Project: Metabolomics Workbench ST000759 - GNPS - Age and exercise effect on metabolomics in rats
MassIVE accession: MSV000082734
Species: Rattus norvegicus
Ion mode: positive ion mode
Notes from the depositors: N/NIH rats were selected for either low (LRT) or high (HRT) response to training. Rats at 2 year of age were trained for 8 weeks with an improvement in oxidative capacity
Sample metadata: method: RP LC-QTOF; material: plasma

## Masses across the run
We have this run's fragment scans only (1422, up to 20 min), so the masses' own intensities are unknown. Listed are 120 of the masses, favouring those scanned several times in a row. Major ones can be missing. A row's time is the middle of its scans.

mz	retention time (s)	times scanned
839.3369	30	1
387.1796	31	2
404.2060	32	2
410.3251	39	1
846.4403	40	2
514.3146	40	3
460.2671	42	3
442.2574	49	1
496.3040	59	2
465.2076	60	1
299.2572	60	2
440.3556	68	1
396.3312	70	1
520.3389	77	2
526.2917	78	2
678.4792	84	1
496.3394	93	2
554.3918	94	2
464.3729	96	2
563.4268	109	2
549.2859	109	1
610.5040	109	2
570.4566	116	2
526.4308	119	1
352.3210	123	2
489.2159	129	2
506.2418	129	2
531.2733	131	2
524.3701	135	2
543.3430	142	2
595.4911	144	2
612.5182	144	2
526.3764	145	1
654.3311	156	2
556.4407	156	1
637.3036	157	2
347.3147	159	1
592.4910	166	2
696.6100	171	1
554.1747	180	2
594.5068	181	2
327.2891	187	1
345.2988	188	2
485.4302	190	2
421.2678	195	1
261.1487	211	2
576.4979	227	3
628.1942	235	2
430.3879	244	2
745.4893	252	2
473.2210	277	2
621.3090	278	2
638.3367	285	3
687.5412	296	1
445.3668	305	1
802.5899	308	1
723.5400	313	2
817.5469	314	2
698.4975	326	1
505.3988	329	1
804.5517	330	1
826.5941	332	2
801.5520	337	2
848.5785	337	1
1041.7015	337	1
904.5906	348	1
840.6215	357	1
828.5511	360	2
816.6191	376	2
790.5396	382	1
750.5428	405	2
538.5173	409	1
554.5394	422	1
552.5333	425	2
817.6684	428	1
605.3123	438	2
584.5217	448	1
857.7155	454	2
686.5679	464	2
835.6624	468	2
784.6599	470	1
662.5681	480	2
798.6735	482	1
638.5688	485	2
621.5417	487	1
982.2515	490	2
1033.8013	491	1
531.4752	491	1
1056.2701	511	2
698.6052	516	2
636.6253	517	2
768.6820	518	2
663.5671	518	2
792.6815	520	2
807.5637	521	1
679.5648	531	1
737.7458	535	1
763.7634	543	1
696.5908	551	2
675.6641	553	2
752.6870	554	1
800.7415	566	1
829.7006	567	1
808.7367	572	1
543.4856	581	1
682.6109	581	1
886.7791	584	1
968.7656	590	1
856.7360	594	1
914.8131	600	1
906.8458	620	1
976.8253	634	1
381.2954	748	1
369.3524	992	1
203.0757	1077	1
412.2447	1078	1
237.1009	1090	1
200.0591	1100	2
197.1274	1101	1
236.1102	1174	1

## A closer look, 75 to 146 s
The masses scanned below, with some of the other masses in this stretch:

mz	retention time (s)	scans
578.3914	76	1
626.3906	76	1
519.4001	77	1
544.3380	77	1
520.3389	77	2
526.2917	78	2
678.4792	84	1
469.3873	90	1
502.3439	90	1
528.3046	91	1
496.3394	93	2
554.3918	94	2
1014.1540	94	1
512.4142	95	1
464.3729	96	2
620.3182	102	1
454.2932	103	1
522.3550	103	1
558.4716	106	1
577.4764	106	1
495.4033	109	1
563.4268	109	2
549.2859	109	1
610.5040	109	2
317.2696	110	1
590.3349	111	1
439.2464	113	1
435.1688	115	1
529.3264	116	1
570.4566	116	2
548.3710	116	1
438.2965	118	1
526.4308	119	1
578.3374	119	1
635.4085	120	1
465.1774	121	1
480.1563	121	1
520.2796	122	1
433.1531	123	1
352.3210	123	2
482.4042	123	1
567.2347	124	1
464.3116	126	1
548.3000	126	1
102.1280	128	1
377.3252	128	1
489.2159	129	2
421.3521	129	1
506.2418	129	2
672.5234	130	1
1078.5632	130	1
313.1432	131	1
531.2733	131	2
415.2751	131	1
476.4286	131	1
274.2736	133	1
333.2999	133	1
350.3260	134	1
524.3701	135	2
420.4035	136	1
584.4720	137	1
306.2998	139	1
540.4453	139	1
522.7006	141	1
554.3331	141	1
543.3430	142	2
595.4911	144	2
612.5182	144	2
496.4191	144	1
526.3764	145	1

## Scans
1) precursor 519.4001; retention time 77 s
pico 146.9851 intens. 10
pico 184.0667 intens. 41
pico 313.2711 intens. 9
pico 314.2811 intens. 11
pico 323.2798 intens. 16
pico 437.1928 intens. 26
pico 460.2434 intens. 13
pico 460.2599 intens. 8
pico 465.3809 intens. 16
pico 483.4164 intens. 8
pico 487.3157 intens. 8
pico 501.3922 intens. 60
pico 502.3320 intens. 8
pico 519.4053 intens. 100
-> Neutral losses: H2O to 501.3922.

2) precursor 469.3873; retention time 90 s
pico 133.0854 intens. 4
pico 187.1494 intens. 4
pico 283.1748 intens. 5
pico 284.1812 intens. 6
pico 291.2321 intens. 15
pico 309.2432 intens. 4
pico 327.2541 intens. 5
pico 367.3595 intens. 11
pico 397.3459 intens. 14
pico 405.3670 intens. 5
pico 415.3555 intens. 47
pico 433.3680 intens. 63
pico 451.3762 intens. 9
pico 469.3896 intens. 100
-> C28H53O5+; most likely C28H52O5 as [M+H]+. No structure assigned. Estimated probability 0.84.
Peaks:
187.1494 C14H19+
309.2432 C19H33O3+
327.2541 C19H35O4+
367.3595 C24H47O2+
397.3459 C28H45O+
415.3555 C28H47O2+ loss of 3 H2O
433.3680 C28H49O3+ loss of 2 H2O
469.3896 C28H53O5+ precursor

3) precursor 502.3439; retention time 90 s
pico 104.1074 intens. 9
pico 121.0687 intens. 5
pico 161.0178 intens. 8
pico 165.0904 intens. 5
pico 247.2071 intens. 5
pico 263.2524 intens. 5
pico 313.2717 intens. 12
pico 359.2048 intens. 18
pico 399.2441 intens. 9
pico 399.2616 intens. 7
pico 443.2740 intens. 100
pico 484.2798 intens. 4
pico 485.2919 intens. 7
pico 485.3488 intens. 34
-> Neutral losses: C3H9N to 443.2740. By mass alone: 104.1074 C5H14NO+.

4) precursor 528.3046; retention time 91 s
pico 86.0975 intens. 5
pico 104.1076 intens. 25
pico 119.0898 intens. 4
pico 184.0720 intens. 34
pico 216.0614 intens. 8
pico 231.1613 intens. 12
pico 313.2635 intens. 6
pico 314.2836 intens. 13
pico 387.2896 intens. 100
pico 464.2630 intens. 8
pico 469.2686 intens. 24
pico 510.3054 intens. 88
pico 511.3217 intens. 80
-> Ion formula probably C27H47NO7P+. This spectrum alone may not be enough to confirm it.

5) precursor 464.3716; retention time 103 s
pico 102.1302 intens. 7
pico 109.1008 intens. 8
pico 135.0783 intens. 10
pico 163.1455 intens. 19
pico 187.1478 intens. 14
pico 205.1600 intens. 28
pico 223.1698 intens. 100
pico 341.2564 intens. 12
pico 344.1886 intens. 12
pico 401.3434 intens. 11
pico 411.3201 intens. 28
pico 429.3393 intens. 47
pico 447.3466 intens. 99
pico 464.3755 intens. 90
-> C28H50NO4+; most likely C28H46O4 as [M+NH4]+. No structure assigned. Estimated probability 0.76.
Peaks:
109.1008 C8H13+
187.1478 C14H19+
205.1600 C14H21O+
223.1698 C14H23O2+
401.3434 C27H45O2+ loss of CH5NO2
429.3393 C28H45O3+ loss of H2O + NH3
447.3466 C28H47O4+ loss of NH3
464.3755 C28H50NO4+ precursor

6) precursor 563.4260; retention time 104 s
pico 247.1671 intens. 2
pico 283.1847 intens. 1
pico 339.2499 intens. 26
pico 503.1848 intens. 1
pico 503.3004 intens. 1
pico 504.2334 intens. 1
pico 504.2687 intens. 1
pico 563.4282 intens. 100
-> Ion formula probably C32H60NaO6+. Estimated probability 0.69.
Peaks:
247.1671 C14H24NaO2+
339.2499 C18H36NaO4+
563.4282 C32H60NaO6+ precursor

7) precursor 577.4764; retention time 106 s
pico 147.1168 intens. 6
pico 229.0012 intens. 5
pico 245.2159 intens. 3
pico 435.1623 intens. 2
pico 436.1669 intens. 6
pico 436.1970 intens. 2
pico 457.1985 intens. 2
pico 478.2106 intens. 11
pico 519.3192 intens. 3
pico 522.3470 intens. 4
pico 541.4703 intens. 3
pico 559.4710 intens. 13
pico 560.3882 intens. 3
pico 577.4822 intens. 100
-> Neutral losses: H2O to 559.4710. By mass alone: 147.1168 C11H15+.

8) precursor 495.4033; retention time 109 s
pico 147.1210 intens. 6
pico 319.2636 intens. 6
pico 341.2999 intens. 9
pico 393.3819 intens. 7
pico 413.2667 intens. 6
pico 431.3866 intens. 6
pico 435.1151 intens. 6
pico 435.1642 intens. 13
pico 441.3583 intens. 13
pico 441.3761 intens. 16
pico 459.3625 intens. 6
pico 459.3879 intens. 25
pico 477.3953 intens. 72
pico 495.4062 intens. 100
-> C30H55O5+; most likely C30H54O5 as [M+H]+. No structure assigned. Estimated probability 0.76.
Peaks:
319.2636 C21H35O2+
431.3866 C29H51O2+ loss of CH2O2 + H2O
441.3583 C26H49O5+ loss of C4H6
441.3761 C30H49O2+ loss of 3 H2O
477.3953 C30H53O4+ loss of H2O
495.4062 C30H55O5+ precursor

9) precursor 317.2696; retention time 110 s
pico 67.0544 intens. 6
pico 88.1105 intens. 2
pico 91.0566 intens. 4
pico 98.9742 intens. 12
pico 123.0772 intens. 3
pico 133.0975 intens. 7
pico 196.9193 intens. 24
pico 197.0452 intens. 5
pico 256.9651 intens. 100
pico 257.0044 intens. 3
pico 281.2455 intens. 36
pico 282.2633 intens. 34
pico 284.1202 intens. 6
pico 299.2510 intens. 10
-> C18H37O4+; most likely C18H36O4 as [M+H]+. No structure assigned.

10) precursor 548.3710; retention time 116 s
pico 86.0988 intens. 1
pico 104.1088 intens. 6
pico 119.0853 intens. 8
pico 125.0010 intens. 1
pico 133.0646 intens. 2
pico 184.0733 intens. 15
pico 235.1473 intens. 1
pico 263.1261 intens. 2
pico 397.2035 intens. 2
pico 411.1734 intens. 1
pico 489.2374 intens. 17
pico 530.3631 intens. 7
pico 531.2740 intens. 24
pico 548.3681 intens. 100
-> Neutral losses: H2O to 530.3631. By mass alone: 119.0853 C9H11+.

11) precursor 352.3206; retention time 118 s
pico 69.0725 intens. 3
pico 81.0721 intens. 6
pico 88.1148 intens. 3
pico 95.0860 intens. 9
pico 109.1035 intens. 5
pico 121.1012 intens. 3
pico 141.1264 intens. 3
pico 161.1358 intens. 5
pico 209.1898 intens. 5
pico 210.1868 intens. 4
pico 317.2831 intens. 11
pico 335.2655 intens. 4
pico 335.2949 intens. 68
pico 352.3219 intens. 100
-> Ion formula probably C22H42NO2+. A better scan would help confirm this. Estimated probability 0.80.
Peaks:
95.0860 C7H11+
121.1012 C9H13+
209.1898 C14H25O+
210.1868 C13H24NO+
317.2831 C22H37O+ loss of H2O + NH3
335.2949 C22H39O2+ loss of NH3
352.3219 C22H42NO2+ precursor

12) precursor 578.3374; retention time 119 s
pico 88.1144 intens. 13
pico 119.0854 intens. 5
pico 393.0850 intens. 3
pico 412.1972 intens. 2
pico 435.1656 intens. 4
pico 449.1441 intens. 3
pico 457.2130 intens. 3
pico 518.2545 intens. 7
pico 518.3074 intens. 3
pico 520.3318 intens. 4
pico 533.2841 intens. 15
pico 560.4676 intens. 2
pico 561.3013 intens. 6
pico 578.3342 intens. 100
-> Neutral losses: C2H7N to 533.2841. By mass alone: 119.0854 C9H11+.

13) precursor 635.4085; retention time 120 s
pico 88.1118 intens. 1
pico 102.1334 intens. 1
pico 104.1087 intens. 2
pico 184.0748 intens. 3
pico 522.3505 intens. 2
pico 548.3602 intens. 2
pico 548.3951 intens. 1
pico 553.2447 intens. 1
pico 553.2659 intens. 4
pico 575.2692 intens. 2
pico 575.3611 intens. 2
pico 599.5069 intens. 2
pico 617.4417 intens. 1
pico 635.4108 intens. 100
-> By mass alone: 88.1118 C5H14N+.

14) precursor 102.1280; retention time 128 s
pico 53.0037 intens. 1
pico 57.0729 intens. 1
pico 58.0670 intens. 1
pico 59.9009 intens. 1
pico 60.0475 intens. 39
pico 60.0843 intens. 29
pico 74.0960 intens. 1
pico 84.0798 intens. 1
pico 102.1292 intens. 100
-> Ion formula probably C6H16N+.

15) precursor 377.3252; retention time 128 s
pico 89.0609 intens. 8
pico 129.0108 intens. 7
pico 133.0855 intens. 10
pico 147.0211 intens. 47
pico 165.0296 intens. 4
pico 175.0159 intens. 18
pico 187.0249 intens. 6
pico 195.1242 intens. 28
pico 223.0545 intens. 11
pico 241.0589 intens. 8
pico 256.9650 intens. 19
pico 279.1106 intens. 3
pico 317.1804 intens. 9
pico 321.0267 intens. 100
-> Ion formula probably C21H45O5+.

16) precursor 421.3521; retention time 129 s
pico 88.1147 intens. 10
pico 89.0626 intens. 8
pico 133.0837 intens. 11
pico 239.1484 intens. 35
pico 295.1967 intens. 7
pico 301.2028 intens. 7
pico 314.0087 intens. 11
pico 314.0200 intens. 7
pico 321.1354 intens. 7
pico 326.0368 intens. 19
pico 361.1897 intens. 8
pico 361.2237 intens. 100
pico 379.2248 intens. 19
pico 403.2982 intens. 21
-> Ion formula probably C23H49O6+. A better scan would help confirm this.

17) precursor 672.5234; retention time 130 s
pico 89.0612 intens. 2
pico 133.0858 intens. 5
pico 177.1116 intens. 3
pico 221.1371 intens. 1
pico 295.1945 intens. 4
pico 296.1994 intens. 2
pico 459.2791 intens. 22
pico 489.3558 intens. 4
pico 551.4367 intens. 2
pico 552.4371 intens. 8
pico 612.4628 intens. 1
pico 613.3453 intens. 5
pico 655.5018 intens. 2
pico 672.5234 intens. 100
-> C34H74NO11+; most likely C34H70O11 as [M+NH4]+. No structure assigned. Estimated probability 0.86.
Peaks:
133.0858 C6H13O3+
177.1116 C8H17O4+
295.1945 C20H25NO+•
296.1994 C17H28O4+•
459.2791 C20H43O11+
552.4371 C33H60O6+•
655.5018 C34H71O11+ loss of NH3
672.5234 C34H74NO11+ precursor
Structure candidates for C34H70O11 [M+NH4]+, most likely first:
CCCCCCCCCCCCCCOCCOCCOCCOCCOCCOCCOCCOCCOCCOCCO (0.35)
CCCCCCCCCCCCC(C)OCCOCCOCCOCCOCCOCCOCCOCCOCCOCCO (in silico) (0.05)
not listed (0.60)

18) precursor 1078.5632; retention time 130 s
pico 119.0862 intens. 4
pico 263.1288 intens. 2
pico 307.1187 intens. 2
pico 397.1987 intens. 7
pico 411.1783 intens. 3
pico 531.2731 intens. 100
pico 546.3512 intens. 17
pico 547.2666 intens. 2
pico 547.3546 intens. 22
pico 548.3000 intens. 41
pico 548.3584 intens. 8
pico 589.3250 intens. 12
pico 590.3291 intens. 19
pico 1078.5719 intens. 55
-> Ion formula probably C66H80NO12+. Another ion of the same compound would help confirm this. Some main peaks are unassigned, so the spectrum may be mixed.

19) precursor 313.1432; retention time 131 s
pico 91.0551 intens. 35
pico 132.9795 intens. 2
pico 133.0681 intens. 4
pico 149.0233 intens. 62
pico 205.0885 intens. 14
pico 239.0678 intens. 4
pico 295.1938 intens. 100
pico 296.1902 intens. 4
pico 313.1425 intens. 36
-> The ion is C19H21O4+. A better scan would help confirm this.

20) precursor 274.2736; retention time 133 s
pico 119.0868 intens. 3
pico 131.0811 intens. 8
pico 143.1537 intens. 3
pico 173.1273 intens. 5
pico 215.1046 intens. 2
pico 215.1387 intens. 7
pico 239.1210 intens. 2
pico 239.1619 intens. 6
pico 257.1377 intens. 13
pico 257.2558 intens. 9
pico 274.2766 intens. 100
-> Ion formula probably C16H36NO2+.

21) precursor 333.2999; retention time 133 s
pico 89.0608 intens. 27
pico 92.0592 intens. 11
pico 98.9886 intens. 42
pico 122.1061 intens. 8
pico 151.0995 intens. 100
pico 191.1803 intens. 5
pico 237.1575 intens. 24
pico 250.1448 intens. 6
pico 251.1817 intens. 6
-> The ion is C19H41O4+. A better scan would help confirm this.

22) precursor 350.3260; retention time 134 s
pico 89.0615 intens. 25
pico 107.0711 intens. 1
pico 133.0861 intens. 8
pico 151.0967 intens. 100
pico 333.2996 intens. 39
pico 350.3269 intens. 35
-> Tentatively 2-[2-(2-tridecoxyethoxy)ethoxy]ethanol, CCCCCCCCCCCCCOCCOCCOCCO or a related isomer (C19H40O4, [M+NH4]+). Estimated probability 0.51. Likely class: Organooxygen compounds.
Peaks:
151.0967 C6H15O4+
333.2996 C19H41O4+ loss of NH3
350.3269 C19H44NO4+ precursor

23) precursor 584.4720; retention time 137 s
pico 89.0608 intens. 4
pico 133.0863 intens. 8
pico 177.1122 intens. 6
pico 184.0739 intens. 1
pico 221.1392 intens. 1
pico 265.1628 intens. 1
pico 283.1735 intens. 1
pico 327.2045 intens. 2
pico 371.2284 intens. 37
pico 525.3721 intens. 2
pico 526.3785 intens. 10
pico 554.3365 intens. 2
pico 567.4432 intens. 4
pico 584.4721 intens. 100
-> Tentatively CCCCCCCCCCCCCCOCCOCCOCCOCCOCCOCCOCCOCCO or a related isomer (C30H62O9, [M+NH4]+). Estimated probability 0.51. Likely class: Organooxygen compounds.
Peaks:
89.0608 C4H9O2+
133.0863 C6H13O3+
177.1122 C8H17O4+
371.2284 C16H35O9+
584.4721 C30H66NO9+ precursor
Structure candidates for C30H62O9 [M+NH4]+, most likely first:
CCCCCCCCCCCCCCOCCOCCOCCOCCOCCOCCOCCOCCO (0.39)
CCCCCCCCCCCCC(C)OCCOCCOCCOCCOCCOCCOCCOCCO (in silico) (0.05)
not listed (0.56)

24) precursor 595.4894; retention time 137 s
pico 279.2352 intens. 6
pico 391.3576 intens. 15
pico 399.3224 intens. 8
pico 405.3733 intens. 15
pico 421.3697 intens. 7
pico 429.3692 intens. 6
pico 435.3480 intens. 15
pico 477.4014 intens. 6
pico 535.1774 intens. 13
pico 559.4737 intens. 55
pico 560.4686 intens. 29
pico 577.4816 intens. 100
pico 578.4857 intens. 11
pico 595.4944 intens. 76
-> C36H67O6+; most likely C36H66O6 as [M+H]+. No structure assigned. Estimated probability 0.85.
Peaks:
391.3576 C26H47O2+
405.3733 C27H49O2+
421.3697 C27H49O3+
435.3480 C27H47O4+
559.4737 C36H63O4+ loss of 2 H2O
577.4816 C36H65O5+ loss of H2O
595.4944 C36H67O6+ precursor

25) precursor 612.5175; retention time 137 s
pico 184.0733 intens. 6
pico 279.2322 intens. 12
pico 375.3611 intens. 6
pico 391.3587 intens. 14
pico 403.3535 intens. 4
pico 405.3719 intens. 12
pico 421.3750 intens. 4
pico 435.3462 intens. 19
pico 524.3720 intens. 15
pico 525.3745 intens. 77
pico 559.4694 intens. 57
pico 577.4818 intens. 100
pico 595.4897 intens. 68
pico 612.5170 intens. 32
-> Elutes with scan 24, and the two masses fit one molecule, C36H66O6, as [M+H]+ there and [M+NH4]+ here. So this ion is probably C36H70NO6+.

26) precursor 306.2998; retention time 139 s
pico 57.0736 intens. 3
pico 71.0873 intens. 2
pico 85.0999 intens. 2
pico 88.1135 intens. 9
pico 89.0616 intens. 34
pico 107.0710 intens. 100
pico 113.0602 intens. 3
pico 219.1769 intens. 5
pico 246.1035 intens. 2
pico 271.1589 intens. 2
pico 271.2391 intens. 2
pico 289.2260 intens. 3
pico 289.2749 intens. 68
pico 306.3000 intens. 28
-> Neutral losses: NH3 to 289.2749. By mass alone: 107.0710 C4H11O3+.

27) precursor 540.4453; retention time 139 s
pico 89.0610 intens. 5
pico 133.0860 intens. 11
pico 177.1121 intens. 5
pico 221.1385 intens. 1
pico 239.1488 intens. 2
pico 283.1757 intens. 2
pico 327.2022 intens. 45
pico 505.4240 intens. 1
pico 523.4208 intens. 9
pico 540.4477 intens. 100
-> C28H62NO8+; most likely C28H58O8 as [M+NH4]+. No structure assigned. Estimated probability 0.87.
Peaks:
327.2022 C14H31O8+
523.4208 C28H59O8+ loss of NH3
540.4477 C28H62NO8+ precursor
Structure candidates for C28H58O8 [M+NH4]+, most likely first:
CCCCCCCCCCCCCCOCCOCCOCCOCCOCCOCCOCCO (0.26)
CCCCCCCCCCCCC(C)OCCOCCOCCOCCOCCOCCOCCO (in silico) (0.06)
not listed (0.68)

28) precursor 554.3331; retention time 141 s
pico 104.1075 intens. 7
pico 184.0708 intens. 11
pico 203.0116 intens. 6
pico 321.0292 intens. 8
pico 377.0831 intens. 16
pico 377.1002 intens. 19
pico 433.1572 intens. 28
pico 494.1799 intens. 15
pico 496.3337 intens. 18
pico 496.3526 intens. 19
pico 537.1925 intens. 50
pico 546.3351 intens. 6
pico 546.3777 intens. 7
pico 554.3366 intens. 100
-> By mass alone: 104.1075 C5H14NO+.

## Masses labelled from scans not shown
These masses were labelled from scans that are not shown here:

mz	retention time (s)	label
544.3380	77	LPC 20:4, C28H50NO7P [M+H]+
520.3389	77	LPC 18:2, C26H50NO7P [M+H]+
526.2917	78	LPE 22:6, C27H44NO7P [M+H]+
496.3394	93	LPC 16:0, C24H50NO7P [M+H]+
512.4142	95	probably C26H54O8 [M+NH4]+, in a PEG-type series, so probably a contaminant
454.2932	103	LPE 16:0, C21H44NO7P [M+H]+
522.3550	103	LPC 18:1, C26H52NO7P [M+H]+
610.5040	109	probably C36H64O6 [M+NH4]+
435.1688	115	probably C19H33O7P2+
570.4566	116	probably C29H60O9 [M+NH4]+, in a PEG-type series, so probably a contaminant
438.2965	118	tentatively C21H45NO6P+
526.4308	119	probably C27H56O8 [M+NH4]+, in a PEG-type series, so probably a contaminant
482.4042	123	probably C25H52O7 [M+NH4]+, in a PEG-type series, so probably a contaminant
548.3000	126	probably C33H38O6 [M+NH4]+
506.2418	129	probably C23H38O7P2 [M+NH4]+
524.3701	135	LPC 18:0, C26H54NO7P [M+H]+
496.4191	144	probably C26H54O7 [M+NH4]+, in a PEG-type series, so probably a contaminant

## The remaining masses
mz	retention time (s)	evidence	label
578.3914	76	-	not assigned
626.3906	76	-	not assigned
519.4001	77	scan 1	not assigned
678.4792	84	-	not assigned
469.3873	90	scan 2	probably C28H52O5 [M+H]+
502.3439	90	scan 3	not assigned
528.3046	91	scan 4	tentatively C27H47NO7P+
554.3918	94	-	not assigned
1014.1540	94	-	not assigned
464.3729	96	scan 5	probably C28H46O4 [M+NH4]+
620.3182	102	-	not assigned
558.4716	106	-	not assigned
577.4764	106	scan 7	not assigned
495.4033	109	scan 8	probably C30H54O5 [M+H]+
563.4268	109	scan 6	tentatively C32H60NaO6+
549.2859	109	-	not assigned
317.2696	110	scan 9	probably C18H36O4 [M+H]+
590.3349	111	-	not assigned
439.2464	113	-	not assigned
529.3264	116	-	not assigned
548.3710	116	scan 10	not assigned
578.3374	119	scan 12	not assigned
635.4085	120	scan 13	not assigned
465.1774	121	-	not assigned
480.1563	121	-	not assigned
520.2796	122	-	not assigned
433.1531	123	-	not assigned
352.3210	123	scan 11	tentatively C22H42NO2+
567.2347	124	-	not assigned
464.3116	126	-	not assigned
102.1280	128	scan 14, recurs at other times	tentatively C6H16N+ (perhaps background, or a peak's tail)
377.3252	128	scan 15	tentatively C21H45O5+
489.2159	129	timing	probably [M+H]+ of the molecule that gives 506.2418 (C23H38O7P2)
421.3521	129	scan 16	tentatively C23H49O6+
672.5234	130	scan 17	probably C34H70O11 [M+NH4]+
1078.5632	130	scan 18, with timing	probably [2M+NH4]+ of the molecule that gives 548.3000 (C33H38O6)
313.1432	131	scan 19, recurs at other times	probably C19H21O4+ (perhaps background, or a peak's tail)
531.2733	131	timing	probably [M+H]+ of the molecule that gives 548.3000 (C33H38O6)
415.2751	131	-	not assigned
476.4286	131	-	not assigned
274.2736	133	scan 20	tentatively C16H36NO2+
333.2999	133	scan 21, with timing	probably [M+H]+ of the molecule that gives 350.3260 (tentatively 2-[2-(2-tridecoxyethoxy)ethoxy]ethanol or an isomer), usually a lab contaminant
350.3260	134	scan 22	tentatively 2-[2-(2-tridecoxyethoxy)ethoxy]ethanol or an isomer, C19H40O4 [M+NH4]+, usually a lab contaminant
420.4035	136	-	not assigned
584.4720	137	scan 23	tentatively CCCCCCCCCCCCCCOCCOCCOCCOCCOCCOCCOCCOCCO or an isomer, C30H62O9 [M+NH4]+, usually a lab contaminant
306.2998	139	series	probably a PEG-type polymer or detergent, one of a series with steps of C2H4O
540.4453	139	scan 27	probably C28H58O8 [M+NH4]+, in a PEG-type series, so probably a contaminant
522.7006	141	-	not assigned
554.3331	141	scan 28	not assigned
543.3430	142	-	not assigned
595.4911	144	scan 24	probably C36H66O6 [M+H]+
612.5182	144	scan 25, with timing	probably [M+NH4]+ of the molecule that gives 595.4911 (C36H66O6)
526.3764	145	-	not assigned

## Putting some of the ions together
- At 126 s, 3 masses probably come from one molecule, C33H38O6: 548.3000 [M+NH4]+, 531.2733 [M+H]+ and 1078.5632 [2M+NH4]+.
- At 129 s, 2 masses probably come from one molecule, C23H38O7P2: 506.2418 [M+NH4]+ and 489.2159 [M+H]+.
- At 134 s, 2 masses probably come from one molecule, tentatively 2-[2-(2-tridecoxyethoxy)ethoxy]ethanol or an isomer (C19H40O4), usually a lab contaminant: 350.3260 [M+NH4]+ and 333.2999 [M+H]+.
- At 144 s, 2 masses probably come from one molecule, C36H66O6: 595.4911 [M+H]+ and 612.5182 [M+NH4]+.